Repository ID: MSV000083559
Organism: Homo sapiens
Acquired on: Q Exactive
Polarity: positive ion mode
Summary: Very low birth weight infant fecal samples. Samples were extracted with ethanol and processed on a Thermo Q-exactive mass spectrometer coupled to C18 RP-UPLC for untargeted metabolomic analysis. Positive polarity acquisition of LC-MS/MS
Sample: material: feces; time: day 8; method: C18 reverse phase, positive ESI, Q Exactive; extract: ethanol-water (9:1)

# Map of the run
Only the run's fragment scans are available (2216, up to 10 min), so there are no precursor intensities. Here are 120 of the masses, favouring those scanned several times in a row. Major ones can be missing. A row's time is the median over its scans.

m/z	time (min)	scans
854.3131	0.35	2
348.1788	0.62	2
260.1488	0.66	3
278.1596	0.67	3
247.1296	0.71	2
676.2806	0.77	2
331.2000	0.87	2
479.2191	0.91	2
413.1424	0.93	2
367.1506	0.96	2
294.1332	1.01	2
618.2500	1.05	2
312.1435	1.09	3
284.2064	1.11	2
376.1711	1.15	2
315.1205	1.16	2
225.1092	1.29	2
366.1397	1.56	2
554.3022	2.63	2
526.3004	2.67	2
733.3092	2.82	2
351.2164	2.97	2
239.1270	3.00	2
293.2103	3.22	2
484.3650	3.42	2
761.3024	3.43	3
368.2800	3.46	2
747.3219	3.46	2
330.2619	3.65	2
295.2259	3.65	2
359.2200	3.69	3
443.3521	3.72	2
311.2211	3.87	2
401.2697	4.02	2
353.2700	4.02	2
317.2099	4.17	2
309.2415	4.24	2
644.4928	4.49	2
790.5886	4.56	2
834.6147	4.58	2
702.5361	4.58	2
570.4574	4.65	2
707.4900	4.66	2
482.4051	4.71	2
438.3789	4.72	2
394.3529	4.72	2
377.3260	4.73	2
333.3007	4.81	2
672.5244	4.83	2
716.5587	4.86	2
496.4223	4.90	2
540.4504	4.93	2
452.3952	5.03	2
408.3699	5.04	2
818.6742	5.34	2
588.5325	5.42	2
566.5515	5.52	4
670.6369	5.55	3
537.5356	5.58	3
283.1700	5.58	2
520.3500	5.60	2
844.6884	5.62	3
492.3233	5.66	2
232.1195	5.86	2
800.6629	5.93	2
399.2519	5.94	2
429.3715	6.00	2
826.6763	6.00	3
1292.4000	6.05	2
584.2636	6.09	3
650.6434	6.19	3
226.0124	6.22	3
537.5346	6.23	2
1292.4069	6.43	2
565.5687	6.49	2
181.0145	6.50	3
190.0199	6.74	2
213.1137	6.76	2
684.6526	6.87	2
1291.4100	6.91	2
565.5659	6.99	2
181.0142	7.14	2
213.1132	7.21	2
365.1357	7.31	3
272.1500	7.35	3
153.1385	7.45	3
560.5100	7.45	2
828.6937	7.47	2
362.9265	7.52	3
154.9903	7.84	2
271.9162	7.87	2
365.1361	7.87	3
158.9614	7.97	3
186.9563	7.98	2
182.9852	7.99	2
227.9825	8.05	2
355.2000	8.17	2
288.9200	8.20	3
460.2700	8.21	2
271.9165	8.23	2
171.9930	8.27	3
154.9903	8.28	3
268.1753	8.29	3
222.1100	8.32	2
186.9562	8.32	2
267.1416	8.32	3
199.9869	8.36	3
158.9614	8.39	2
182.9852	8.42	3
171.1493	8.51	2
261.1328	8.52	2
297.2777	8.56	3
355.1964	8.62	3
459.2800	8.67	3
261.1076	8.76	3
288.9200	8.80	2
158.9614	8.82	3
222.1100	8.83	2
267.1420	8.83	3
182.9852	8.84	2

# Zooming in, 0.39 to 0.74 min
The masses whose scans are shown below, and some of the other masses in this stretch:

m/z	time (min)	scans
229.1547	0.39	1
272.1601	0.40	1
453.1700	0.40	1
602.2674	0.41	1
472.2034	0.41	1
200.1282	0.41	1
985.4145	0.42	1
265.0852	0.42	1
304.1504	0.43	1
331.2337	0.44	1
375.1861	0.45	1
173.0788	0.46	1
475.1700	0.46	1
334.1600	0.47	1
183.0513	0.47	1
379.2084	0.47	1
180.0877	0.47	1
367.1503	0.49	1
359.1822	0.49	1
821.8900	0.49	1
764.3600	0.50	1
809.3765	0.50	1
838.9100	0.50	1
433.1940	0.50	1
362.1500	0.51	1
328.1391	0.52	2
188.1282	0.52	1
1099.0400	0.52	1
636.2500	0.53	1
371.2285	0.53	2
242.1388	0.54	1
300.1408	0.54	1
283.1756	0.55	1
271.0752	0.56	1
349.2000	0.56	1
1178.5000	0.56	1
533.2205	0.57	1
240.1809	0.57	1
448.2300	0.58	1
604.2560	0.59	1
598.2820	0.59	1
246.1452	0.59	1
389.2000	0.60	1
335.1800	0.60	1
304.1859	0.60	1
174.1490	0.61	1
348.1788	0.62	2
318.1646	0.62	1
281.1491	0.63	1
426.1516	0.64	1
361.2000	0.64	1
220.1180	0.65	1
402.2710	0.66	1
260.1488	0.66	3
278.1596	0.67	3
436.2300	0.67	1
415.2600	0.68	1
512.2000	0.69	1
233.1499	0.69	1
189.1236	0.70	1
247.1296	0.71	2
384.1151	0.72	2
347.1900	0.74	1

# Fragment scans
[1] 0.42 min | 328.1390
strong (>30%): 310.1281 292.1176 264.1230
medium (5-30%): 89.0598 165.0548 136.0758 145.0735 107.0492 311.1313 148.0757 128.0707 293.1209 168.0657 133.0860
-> C15H22NO7+; most likely C15H21NO7 as [M+H]+. No structure assigned. Estimated probability 0.99.
Chance of each structure for C15H21NO7 [M+H]+: CC1OC(O)(CNC(Cc2ccc(O)cc2)C(=O)O)C(O)C1O (in silico): 10%; CC1OC(NC(Cc2ccc(O)cc2)C(=O)O)C(O)C(O)C1O: 5%; O=C(O)C(Cc1ccc(O)cc1)NCC1(O)OCCC(O)C1O (in silico): 3%; none of these: 82%

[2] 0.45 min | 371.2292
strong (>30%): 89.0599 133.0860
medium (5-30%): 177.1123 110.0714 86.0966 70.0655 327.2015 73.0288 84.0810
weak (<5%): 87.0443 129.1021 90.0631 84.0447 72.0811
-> Likely Octaethylene glycol, OCCOCCOCCOCCOCCOCCOCCOCCO (C16H34O9, [M+H]+). Estimated probability 0.89.
Chance of each structure for C16H34O9 [M+H]+: Octaethylene glycol, OCCOCCOCCOCCOCCOCCOCCOCCO: 89%; none of these: 11%

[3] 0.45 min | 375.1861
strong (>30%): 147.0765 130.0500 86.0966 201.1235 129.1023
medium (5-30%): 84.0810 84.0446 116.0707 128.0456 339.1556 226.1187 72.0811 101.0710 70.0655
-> Fragment formulas: 201.1235 C9H17N2O3+, 147.0765 C5H11N2O3+, 130.0500 C5H8NO3+, 129.1023 C6H13N2O+, 86.0966 C5H12N+, 84.0810 C5H10N+. Tentatively Asp-Ile-Gln, CCC(C)C(NC(=O)C(N)CC(=O)O)C(=O)NC(CCC(N)=O)C(=O)O or a related isomer (C15H26N4O7, [M+H]+). Estimated probability 0.51. Class: Polypeptides.
Chance of each structure for C15H26N4O7 [M+H]+: Asp-Ile-Gln, CCC(C)C(NC(=O)C(N)CC(=O)O)C(=O)NC(CCC(N)=O)C(=O)O: 37%; none of these: 63%

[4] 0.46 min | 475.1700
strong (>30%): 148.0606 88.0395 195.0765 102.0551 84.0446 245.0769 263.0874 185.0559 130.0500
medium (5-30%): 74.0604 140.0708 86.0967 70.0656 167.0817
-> Ion formula probably C18H27N4O11+. This scan alone may not settle the call. Estimated probability 0.83.

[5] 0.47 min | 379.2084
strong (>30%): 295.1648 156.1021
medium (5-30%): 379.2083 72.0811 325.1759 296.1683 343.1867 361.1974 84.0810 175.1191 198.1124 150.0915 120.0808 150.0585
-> Neutral losses: H2O to 361.1974, 2 H2O to 343.1867, 3 H2O to 325.1759. Tentative formulas, best first: C17H35N2O3S2+, score 0.55; C16H31N2O8+, score 0.29. The first would be C17H34N2O3S2 as [M+H]+. Assuming C17H35N2O3S2+: assigned product ions: 325.1759 C17H29N2S2+, 156.1021 C8H14NO2+, 72.0811 C4H10N+.

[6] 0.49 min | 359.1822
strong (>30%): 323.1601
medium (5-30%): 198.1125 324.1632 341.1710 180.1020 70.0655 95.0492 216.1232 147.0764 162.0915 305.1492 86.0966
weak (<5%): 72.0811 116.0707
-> Peaks explained: 341.1710 C16H25N2O6+, 323.1601 C16H23N2O5+, 198.1125 C10H16NO3+, 180.1020 C10H14NO2+. C16H27N2O7+; most likely C16H26N2O7 as [M+H]+. No structure assigned. Estimated probability 0.96.

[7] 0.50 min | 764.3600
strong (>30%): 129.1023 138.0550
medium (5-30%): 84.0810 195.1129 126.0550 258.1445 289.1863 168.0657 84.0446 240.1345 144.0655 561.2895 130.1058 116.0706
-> By mass alone: 144.0655 C6H10NO3+, 116.0706 C5H10NO2+, 84.0810 C5H10N+, 84.0446 C4H6NO+. Possible markers: 84.0810 (lysine or pipecolate immonium).

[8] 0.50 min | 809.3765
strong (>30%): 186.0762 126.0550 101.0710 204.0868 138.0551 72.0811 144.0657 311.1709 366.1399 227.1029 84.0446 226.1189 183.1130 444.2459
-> By mass alone: 144.0657 C6H10NO3+, 101.0710 C4H9N2O+, 84.0446 C4H6NO+, 72.0811 C4H10N+. Possible markers: 84.0446 (glutamate or glutamine fragment).

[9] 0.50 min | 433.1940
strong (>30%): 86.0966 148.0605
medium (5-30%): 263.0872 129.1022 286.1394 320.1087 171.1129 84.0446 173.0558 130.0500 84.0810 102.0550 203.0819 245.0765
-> Fragment formulas: 148.0605 C5H10NO4+, 86.0966 C5H12N+. C17H29N4O9+; most likely C17H28N4O9 as [M+H]+. No structure assigned. Estimated probability 0.97. Class: Polypeptides.
Chance of each structure for C17H28N4O9 [M+H]+: CCC(C)C(N)C(=O)NCC(=O)NC(CC(=O)O)C(=O)NC(CCC(=O)O)C(=O)O (in silico): 12%; none of these: 88%

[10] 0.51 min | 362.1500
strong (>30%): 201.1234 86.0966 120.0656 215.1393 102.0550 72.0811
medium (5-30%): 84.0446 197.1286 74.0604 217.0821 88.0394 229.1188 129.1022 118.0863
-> By mass alone: 120.0656 C4H10NO3+, 102.0550 C4H8NO2+, 86.0966 C5H12N+, 84.0446 C4H6NO+, 72.0811 C4H10N+. Possible markers: 86.0966 (leucine or isoleucine immonium), 84.0446 (glutamate or glutamine fragment).

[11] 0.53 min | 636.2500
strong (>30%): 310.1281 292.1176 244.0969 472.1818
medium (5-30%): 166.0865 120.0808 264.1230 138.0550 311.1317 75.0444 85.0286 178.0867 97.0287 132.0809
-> C27H42NO16+; most likely C27H41NO16 as [M+H]+. No structure assigned. Estimated probability 0.96. Class: Organooxygen compounds.

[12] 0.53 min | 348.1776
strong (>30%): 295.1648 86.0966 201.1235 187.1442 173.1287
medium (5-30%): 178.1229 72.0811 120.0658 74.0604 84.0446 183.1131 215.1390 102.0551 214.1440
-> C14H26N3O7+; most likely C14H25N3O7 as [M+H]+. No structure assigned. Estimated probability 0.94. Class: Polypeptides.

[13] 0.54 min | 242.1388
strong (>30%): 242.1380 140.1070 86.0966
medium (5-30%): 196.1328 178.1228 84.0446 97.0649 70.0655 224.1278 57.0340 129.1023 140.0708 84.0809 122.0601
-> Fragments: 196.1328 C11H18NO2+, 140.1070 C8H14NO+, 86.0966 C5H12N+. Composition C12H20NO4+; not identified further. Estimated probability 1.00. Class: Carboxylic acids and derivatives.

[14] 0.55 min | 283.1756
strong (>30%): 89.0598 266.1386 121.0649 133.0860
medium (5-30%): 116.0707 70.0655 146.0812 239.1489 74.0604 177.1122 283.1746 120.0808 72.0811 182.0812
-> By mass alone: 146.0812 C6H12NO3+, 116.0707 C5H10NO2+, 89.0598 C4H9O2+, 74.0604 C3H8NO+, 70.0655 C4H8N+. Possible markers: 89.0598 (polyethylene glycol unit). Tentative formulas, best first: C13H23N4O3+, score 0.18.

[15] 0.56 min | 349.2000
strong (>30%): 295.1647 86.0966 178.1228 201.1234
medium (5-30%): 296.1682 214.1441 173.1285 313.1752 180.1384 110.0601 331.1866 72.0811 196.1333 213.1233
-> By mass alone: 86.0966 C5H12N+, 72.0811 C4H10N+. Possible markers: 86.0966 (leucine or isoleucine immonium).

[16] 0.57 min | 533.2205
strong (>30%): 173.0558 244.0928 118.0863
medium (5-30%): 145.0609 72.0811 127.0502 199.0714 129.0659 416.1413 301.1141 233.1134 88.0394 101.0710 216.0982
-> By mass alone: 118.0863 C5H12NO2+, 101.0710 C4H9N2O+, 88.0394 C3H6NO2+, 72.0811 C4H10N+.

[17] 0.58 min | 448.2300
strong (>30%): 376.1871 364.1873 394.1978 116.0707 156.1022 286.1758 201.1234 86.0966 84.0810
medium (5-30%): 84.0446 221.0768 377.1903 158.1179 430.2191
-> Neutral losses: H2O to 430.2191, 3 H2O to 394.1978, C6H10O5 to 286.1758. By mass alone: 116.0707 C5H10NO2+, 86.0966 C5H12N+, 84.0810 C5H10N+, 84.0446 C4H6NO+. Possible markers: 86.0966 (leucine or isoleucine immonium), 84.0810 (lysine or pipecolate immonium), 84.0446 (glutamate or glutamine fragment). Tentative formulas, best first: C19H34N3O9+, score 0.36.

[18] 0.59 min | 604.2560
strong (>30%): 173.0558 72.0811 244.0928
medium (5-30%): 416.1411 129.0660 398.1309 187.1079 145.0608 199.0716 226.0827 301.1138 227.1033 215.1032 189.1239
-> By mass alone: 72.0811 C4H10N+.

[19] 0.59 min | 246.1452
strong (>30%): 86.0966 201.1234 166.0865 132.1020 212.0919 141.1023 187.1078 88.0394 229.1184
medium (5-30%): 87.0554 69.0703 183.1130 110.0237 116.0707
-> Fragment formulas: 201.1234 C9H17N2O3+, 86.0966 C5H12N+. C10H20N3O4+; most likely C10H19N3O4 as [M+H]+. No structure assigned. Estimated probability 0.98. Class: Carboxylic acids and derivatives.
Chance of each structure for C10H19N3O4 [M+H]+: Asparaginyl-Isoleucine, CCC(C)C(NC(=O)C(N)CC(N)=O)C(=O)O: 7%; Asn-Leu, CC(C)CC(NC(=O)C(N)CC(N)=O)C(=O)O: 5%; none of these: 88%

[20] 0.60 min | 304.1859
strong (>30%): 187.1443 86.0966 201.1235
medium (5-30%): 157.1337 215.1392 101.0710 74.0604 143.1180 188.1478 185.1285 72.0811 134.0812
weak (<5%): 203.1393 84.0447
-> C13H26N3O5+; most likely C13H25N3O5 as [M+H]+. No structure assigned. Estimated probability 0.96. Class: Polypeptides.
Chance of each structure for C13H25N3O5 [M+H]+: Leu-Ala-Thr, CC(C)CC(N)C(=O)NC(C)C(=O)NC(C(=O)O)C(C)O: 11%; none of these: 89%

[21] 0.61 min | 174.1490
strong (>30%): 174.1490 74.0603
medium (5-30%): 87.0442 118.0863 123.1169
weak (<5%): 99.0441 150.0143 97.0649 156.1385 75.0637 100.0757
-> C9H19NO2, [M+H]+: CC1(C)CC(O)CC(C)(C)N1O or an isomer (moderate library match). (Organoheterocyclic compounds / Piperidines)

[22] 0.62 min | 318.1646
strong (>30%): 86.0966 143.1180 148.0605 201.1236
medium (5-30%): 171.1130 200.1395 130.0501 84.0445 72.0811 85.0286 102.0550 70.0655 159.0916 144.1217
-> C13H24N3O6+; most likely C13H23N3O6 as [M+H]+. No structure assigned. Estimated probability 0.95.

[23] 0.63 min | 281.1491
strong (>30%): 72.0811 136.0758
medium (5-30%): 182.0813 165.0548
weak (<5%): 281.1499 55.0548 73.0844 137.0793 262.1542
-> Level 2: Val-Tyr | C14H20N2O4 | [M+H]+ | c1(O)ccc(CC(NC(=O)C(N)C(C)C)C(=O)O)cc1 Regioisomers cannot be ruled out by MS2. Class: Carboxylic acids and derivatives.

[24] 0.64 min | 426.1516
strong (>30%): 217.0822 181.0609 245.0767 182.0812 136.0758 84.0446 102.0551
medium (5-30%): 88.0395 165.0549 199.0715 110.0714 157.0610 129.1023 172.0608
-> Tentatively Asp-Glu-Tyr, NC(CC(=O)O)C(=O)NC(CCC(=O)O)C(=O)NC(Cc1ccc(O)cc1)C(=O)O or a related isomer (C18H23N3O9, [M+H]+). Estimated probability 0.54. Class: Polypeptides.

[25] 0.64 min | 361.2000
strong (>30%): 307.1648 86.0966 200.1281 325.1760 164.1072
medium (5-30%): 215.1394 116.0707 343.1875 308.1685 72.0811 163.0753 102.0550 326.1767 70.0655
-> Ion formula probably C17H25N6O3+. This spectrum alone may not be enough to confirm it. Estimated probability 0.58.
Chance of each structure for C17H24N6O3 [M+H]+: tryptophylarginine, NC(N)=NCCCC(NC(=O)C(N)Cc1c[nH]c2ccccc12)C(=O)O: 30%; N=C(N)NCCCC(N)C(=O)NC(Cc1c[nH]c2ccccc12)C(=O)O: 5%; none of these: 65%

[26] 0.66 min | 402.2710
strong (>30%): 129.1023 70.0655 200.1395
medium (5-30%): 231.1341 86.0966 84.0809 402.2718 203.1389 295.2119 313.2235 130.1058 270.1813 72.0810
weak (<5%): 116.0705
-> C18H36N5O5+; most likely C18H35N5O5 as [M+H]+. No structure assigned. Estimated probability 0.80.

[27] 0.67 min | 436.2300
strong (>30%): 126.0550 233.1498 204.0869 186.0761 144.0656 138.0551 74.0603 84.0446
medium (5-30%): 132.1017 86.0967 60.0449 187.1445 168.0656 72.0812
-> C18H34N3O9+; most likely C18H33N3O9 as [M+H]+. No structure assigned. Estimated probability 0.99. Class: Organooxygen compounds.
Chance of each structure for C18H33N3O9 [M+H]+: CC(=O)NC1C(OC(C)C(N)C(=O)NC(CC(C)C)C(=O)O)OC(CO)C(O)C1O (in silico): 10%; CCC(C)C(NC(=O)C(N)C(C)OC1OC(CO)C(O)C(O)C1NC(C)=O)C(=O)O (in silico): 6%; none of these: 84%

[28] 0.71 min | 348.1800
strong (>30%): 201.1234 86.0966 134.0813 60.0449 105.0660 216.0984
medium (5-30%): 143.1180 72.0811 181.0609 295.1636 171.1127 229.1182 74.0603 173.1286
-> By mass alone: 134.0813 C5H12NO3+, 86.0966 C5H12N+, 74.0603 C3H8NO+, 72.0811 C4H10N+, 60.0449 C2H6NO+. Possible markers: 86.0966 (leucine or isoleucine immonium).

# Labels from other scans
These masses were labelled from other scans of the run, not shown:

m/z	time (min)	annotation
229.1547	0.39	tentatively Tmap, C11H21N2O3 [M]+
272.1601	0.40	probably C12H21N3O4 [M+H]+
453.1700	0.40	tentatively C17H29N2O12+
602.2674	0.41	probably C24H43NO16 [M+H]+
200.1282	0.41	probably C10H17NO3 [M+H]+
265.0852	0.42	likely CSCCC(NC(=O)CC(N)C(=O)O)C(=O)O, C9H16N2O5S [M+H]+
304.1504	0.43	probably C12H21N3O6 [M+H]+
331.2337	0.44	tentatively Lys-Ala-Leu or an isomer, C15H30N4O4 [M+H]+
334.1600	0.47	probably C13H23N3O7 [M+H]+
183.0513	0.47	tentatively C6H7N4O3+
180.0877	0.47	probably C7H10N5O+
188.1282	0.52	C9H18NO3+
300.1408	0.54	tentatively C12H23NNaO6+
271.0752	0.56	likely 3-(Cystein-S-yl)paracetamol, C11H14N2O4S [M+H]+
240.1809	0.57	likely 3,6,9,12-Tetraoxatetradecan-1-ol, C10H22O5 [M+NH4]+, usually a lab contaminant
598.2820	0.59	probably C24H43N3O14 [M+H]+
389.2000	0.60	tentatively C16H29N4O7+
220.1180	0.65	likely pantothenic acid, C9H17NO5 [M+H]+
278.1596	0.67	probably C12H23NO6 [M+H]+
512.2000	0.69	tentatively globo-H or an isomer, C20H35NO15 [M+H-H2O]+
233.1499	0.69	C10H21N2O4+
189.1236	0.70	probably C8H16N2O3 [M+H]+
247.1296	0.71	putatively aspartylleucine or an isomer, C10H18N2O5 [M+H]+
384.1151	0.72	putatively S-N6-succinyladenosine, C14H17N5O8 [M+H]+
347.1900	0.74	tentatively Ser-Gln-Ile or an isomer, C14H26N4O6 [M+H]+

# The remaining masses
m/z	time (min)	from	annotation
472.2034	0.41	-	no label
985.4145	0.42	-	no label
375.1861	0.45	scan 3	tentatively Asp-Ile-Gln or an isomer, C15H26N4O7 [M+H]+
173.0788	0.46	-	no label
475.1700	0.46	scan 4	tentatively C18H27N4O11+
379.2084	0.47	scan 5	no label
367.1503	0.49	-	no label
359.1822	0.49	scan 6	probably C16H26N2O7 [M+H]+
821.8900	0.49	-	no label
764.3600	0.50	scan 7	no label
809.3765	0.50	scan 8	no label
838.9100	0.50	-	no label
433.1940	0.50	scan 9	probably C17H28N4O9 [M+H]+
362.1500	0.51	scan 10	no label
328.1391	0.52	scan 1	probably C15H21NO7 [M+H]+
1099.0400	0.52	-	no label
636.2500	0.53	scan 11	probably C27H41NO16 [M+H]+
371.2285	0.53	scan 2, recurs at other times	likely Octaethylene glycol, C16H34O9 [M+H]+, usually a lab contaminant (perhaps background, or a peak's tail)
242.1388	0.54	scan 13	C12H20NO4+
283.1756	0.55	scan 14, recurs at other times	no label (perhaps background, or a peak's tail)
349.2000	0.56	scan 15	no label
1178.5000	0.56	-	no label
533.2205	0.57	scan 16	no label
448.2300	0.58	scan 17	no label
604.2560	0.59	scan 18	no label
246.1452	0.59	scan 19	probably C10H19N3O4 [M+H]+
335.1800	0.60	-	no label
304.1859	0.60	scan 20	probably C13H25N3O5 [M+H]+
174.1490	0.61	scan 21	tentatively CC1(C)CC(O)CC(C)(C)N1O or an isomer, C9H19NO2 [M+H]+
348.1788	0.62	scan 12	probably C14H25N3O7 [M+H]+
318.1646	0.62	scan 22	probably C13H23N3O6 [M+H]+
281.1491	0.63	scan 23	putatively Val-Tyr, C14H20N2O4 [M+H]+
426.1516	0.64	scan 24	tentatively Asp-Glu-Tyr or an isomer, C18H23N3O9 [M+H]+
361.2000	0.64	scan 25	tentatively C17H25N6O3+
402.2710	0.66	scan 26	probably C18H35N5O5 [M+H]+
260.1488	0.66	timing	probably [M+H-H2O]+ of the molecule that gives 278.1596 (C12H23NO6)
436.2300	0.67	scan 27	probably C18H33N3O9 [M+H]+
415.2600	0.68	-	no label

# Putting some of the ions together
- At 0.67 min, 2 masses probably come from one molecule, C12H23NO6: 278.1596 [M+H]+ and 260.1488 [M+H-H2O]+.